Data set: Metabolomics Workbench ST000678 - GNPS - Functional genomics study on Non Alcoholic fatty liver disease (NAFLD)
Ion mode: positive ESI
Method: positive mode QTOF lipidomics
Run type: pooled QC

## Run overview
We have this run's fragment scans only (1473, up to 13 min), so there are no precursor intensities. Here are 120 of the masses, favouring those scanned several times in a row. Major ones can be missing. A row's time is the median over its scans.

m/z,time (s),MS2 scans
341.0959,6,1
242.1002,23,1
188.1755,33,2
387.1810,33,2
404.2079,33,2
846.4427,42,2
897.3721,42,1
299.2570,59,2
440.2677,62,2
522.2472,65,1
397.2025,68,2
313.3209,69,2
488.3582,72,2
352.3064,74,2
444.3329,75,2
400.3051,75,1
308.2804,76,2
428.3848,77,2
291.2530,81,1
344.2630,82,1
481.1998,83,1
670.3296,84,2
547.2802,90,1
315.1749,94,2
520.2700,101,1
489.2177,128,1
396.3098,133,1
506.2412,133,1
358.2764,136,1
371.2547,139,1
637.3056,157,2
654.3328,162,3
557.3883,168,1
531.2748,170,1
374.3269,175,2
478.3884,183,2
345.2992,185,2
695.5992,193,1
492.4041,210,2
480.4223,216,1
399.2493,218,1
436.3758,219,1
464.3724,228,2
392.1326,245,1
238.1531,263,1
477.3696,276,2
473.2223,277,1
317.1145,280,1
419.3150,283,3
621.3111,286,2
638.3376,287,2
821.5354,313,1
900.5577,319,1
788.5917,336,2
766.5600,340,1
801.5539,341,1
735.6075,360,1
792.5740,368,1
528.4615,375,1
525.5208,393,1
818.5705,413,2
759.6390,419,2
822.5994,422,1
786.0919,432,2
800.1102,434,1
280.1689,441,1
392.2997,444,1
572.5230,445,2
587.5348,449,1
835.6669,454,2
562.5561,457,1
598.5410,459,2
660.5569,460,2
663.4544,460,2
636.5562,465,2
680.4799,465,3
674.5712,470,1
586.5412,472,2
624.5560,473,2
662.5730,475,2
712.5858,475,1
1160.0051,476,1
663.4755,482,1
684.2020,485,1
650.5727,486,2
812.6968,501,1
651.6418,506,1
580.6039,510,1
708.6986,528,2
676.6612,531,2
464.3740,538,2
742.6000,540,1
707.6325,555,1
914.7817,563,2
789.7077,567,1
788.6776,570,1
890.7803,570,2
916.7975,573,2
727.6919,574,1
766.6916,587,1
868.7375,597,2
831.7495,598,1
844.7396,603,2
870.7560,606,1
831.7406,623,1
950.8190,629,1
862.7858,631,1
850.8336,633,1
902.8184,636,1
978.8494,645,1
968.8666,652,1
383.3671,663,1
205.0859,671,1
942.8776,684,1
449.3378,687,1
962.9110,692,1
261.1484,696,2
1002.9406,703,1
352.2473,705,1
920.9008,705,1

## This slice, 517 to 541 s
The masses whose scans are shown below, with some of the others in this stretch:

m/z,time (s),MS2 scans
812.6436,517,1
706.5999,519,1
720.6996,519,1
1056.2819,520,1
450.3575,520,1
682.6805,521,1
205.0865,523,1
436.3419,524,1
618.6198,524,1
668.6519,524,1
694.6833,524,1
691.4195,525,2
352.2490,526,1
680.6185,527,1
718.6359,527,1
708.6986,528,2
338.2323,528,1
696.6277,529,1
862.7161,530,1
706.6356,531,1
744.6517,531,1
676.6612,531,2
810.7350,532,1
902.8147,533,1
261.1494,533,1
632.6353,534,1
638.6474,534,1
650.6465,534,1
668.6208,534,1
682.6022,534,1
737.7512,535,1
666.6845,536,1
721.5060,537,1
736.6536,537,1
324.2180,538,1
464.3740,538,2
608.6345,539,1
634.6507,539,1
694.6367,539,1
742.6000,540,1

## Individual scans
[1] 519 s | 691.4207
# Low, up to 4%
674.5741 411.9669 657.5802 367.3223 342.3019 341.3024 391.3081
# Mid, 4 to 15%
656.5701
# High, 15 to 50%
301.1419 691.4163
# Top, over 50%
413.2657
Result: Likely formula C40H60O8 ([M+Na]+, ion C40H60NaO8+). Estimated probability 0.75.
Annotated peaks:
- 413.2657 C24H38NaO4+
- 691.4163 C40H60NaO8+ precursor

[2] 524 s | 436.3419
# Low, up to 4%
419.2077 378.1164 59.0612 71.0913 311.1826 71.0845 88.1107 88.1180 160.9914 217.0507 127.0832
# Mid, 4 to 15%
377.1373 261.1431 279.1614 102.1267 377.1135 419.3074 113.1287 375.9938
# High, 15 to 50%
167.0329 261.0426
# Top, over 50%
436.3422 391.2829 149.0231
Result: Likely Diisononyl phthalate, CC(C)CCCCCCOC(=O)c1ccccc1C(=O)OCCCCCCC(C)C or a close isomer (C26H42O4, [M+NH4]+). Estimated probability 0.70. Likely class: Benzene and substituted derivatives. A better scan would help confirm this.
Annotated peaks:
- 149.0231 C8H5O3+
- 167.0329 C8H7O4+
- 391.2829 C24H39O4+ (loss of C2H7N)
- 436.3422 C26H46NO4+ precursor

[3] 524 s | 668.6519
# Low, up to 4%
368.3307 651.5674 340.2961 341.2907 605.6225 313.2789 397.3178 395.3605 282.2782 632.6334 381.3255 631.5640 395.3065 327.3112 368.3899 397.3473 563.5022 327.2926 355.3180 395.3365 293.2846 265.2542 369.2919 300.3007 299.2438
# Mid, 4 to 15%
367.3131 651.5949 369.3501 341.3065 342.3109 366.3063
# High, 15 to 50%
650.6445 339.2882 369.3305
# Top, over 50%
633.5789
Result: Ion formula C42H86NO4+; adduct and structure open.

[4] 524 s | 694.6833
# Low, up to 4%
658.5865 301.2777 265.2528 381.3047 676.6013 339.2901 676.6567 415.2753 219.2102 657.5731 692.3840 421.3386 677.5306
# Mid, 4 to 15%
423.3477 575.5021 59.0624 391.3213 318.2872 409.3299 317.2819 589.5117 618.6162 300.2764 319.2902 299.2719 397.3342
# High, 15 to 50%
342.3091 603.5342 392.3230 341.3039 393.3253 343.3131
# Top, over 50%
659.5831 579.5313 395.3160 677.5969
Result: Likely inorganic or metal-containing ion. A better scan would help confirm this. Estimated probability 0.78.

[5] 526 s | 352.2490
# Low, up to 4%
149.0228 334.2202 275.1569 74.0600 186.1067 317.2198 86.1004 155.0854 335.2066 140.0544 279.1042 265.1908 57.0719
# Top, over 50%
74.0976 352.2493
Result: Ion formula C20H34NO4+; adduct and structure open. A better scan would help confirm this.

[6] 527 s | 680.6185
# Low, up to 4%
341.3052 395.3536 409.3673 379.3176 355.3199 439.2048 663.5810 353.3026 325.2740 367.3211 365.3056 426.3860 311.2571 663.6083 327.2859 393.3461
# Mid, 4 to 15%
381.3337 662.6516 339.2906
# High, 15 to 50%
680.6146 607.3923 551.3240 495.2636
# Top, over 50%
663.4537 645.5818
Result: Ion formula probably C42H82NO5+. Much of the strong signal is not assigned to this ion.

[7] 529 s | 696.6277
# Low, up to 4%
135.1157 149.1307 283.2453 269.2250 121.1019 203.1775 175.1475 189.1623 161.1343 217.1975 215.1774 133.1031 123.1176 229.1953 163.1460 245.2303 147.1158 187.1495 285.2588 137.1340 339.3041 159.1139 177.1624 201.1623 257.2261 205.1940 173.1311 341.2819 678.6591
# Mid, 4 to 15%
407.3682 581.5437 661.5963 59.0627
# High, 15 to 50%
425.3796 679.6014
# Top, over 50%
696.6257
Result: Likely formula C46H78O3 ([M+NH4]+, ion C46H82NO3+). A better scan would help confirm this. Estimated probability 0.87.
Annotated peaks:
- 121.1019 C9H13+
- 123.1176 C9H15+
- 147.1158 C11H15+
- 175.1475 C13H19+
- 205.1940 C15H25+
- 229.1953 C17H25+
- 257.2261 C19H29+
- 269.2250 C20H29+
- 285.2588 C21H33+
- 339.3041 C25H39+
- 341.2819 C24H37O+
- 407.3682 C30H47+
- 425.3796 C30H49O+
- 679.6014 C46H79O3+ (loss of NH3)
- 696.6257 C46H82NO3+ precursor

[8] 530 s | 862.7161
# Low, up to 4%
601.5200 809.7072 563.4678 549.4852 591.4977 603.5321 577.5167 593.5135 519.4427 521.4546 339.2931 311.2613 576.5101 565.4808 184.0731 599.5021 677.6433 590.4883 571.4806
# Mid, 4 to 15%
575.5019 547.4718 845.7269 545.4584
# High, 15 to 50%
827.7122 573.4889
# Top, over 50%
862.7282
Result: Ion formula probably C50H97NNaO8+. This ion alone may not settle the call.

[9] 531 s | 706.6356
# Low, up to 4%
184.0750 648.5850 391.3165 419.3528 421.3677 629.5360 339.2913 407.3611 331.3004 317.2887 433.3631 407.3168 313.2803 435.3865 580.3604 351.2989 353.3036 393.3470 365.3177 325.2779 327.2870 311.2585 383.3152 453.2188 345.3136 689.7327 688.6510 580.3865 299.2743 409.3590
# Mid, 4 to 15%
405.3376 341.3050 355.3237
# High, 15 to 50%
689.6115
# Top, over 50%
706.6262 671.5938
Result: Formula candidates: C44H84NO5+, score 0.86. The first would be C44H80O5 as [M+NH4]+. Under C44H84NO5+: peaks explained: 671.5938 C44H79O4+, 405.3376 C26H45O3+, 341.3050 C21H41O3+, 184.0750 C12H10NO+.

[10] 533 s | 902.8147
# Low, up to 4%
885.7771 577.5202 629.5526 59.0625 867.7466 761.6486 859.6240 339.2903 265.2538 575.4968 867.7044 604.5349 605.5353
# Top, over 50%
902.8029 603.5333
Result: triacylglycerol; TG 54:3; C57H104O6; [M+NH4]+.
Annotated peaks:
- 603.5333 C39H71O4+

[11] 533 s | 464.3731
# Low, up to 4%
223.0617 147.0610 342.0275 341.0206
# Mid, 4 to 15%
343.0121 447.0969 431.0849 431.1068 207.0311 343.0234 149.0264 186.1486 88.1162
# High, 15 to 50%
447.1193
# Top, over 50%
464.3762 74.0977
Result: Ion formula probably C28H50NO4+. A better scan would help confirm this.

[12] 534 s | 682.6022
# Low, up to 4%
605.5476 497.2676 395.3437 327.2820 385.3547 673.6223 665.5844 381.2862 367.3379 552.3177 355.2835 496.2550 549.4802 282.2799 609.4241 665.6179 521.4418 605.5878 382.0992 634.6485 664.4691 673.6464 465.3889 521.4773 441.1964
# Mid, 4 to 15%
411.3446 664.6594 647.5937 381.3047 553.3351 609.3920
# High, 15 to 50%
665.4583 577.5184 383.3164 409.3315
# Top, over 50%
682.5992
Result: Ion formula C41H80NO6+; adduct and structure open. Estimated probability 0.98.
Annotated peaks:
- 282.2799 C18H36NO+
- 355.2835 C21H39O4+
- 383.3164 C23H43O4+
- 409.3315 C25H45O4+
- 411.3446 C25H47O4+
- 577.5184 C37H69O4+
- 605.5476 C39H73O4+ (loss of C2H7NO2)
- 605.5878 C40H77O3+ (loss of CH3NO3)
- 682.5992 C41H80NO6+ precursor

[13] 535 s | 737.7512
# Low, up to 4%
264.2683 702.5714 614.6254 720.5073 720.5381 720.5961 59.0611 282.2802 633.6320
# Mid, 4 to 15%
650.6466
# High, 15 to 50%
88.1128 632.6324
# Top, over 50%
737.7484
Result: Low-mass fragments fit 88.1128 C5H14N+. Formula candidates: C47H97N2O3+, score 0.50.

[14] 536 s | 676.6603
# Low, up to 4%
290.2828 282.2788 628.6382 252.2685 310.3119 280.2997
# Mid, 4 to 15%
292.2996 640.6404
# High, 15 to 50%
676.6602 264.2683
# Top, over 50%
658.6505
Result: Tentatively the lipid Cer 44:2;O2 (C44H85NO3, [M+H]+). Estimated probability 0.99.
Annotated peaks:
- 264.2683 C18H34N+
- 292.2996 C20H38N+
- 640.6404 C44H82NO+ (loss of 2 H2O)
- 658.6505 C44H84NO2+ (loss of H2O)
- 676.6602 C44H86NO3+ precursor

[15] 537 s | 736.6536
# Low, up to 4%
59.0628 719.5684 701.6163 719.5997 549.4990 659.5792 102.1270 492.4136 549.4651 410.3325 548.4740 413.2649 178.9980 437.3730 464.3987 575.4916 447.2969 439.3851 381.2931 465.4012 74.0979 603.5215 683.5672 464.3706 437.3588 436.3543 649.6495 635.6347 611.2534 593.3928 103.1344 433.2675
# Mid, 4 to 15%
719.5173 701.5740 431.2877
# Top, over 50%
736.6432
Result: Neutral losses: H2O + NH3 to 701.6163. Low-mass fragments fit 102.1270 C6H16N+.

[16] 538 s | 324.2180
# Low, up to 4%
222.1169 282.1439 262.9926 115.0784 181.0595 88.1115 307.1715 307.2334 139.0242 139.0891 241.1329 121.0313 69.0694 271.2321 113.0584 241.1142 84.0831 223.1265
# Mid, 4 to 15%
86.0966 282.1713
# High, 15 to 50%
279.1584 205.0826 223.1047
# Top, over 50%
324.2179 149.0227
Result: Ion formula probably C18H30NO4+. The call may need more than this one scan. Estimated probability 0.54.
Structure candidates for C18H26O4 [M+NH4]+, most likely first:
- Dipentyl phthalate, CCCCCOC(=O)c1ccccc1C(=O)OCCCCC (17%)
- not listed (83%)
Annotated peaks:
- 149.0227 C8H5O3+
- 279.1584 C16H23O4+ (loss of C2H7N)
- 282.1713 C15H24NO4+ (loss of C3H6)
- 324.2179 C18H30NO4+ precursor

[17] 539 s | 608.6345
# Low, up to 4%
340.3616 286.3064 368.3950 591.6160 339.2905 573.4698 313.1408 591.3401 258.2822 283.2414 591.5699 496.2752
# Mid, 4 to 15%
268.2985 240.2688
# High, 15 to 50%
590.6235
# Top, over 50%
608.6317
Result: Neutral losses: H2O to 590.6235. Formula candidates: C40H82NO2+, score 0.97. The first would be C40H81NO2 as [M+H]+. Under C40H82NO2+: peaks explained: 590.6235 C40H80NO+, 268.2985 C18H38N+, 240.2688 C16H34N+.

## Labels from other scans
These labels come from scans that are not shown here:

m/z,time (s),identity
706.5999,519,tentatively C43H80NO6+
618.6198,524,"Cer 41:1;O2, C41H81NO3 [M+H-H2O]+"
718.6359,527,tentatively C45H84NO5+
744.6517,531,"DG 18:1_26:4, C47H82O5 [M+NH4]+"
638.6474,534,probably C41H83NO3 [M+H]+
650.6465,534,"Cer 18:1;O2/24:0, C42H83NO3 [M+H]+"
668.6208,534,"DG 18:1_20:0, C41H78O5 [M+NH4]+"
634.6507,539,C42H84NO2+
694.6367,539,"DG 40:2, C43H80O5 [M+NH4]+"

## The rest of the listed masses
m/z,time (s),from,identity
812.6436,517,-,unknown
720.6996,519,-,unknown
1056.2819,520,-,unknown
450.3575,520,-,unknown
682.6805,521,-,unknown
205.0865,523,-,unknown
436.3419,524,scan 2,"likely Diisononyl phthalate or an isomer, C26H42O4 [M+NH4]+, usually a lab contaminant"
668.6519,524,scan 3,probably C42H86NO4+
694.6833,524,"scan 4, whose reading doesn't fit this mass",unknown
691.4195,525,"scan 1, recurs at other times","probably C40H60O8 [M+Na]+ (perhaps background, or a peak's tail)"
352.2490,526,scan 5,probably C20H34NO4+
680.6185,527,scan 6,tentatively C42H82NO5+ (the spectrum may be mixed)
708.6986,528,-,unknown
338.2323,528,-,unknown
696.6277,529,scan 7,probably C46H78O3 [M+NH4]+
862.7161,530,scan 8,tentatively C50H97NNaO8+
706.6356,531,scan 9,unknown
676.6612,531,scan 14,"tentatively Cer 44:2;O2, C44H85NO3 [M+H]+"
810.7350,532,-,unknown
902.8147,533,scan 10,"TG 54:3, C57H104O6 [M+NH4]+"
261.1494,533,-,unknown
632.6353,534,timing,probably [M+H-H2O]+ of the molecule that gives 650.6465 (Cer 18:1;O2/24:0)
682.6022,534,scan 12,C41H80NO6+
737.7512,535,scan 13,unknown
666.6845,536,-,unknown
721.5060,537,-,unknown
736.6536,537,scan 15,unknown
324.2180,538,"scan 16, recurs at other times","tentatively C18H30NO4+ (perhaps background, or a peak's tail)"
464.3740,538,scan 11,tentatively C28H50NO4+
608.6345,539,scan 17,unknown
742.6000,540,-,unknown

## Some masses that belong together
- At 534 s, 2 masses probably come from one molecule, Cer 18:1;O2/24:0 (C42H83NO3): 650.6465 [M+H]+ and 632.6353 [M+H-H2O]+.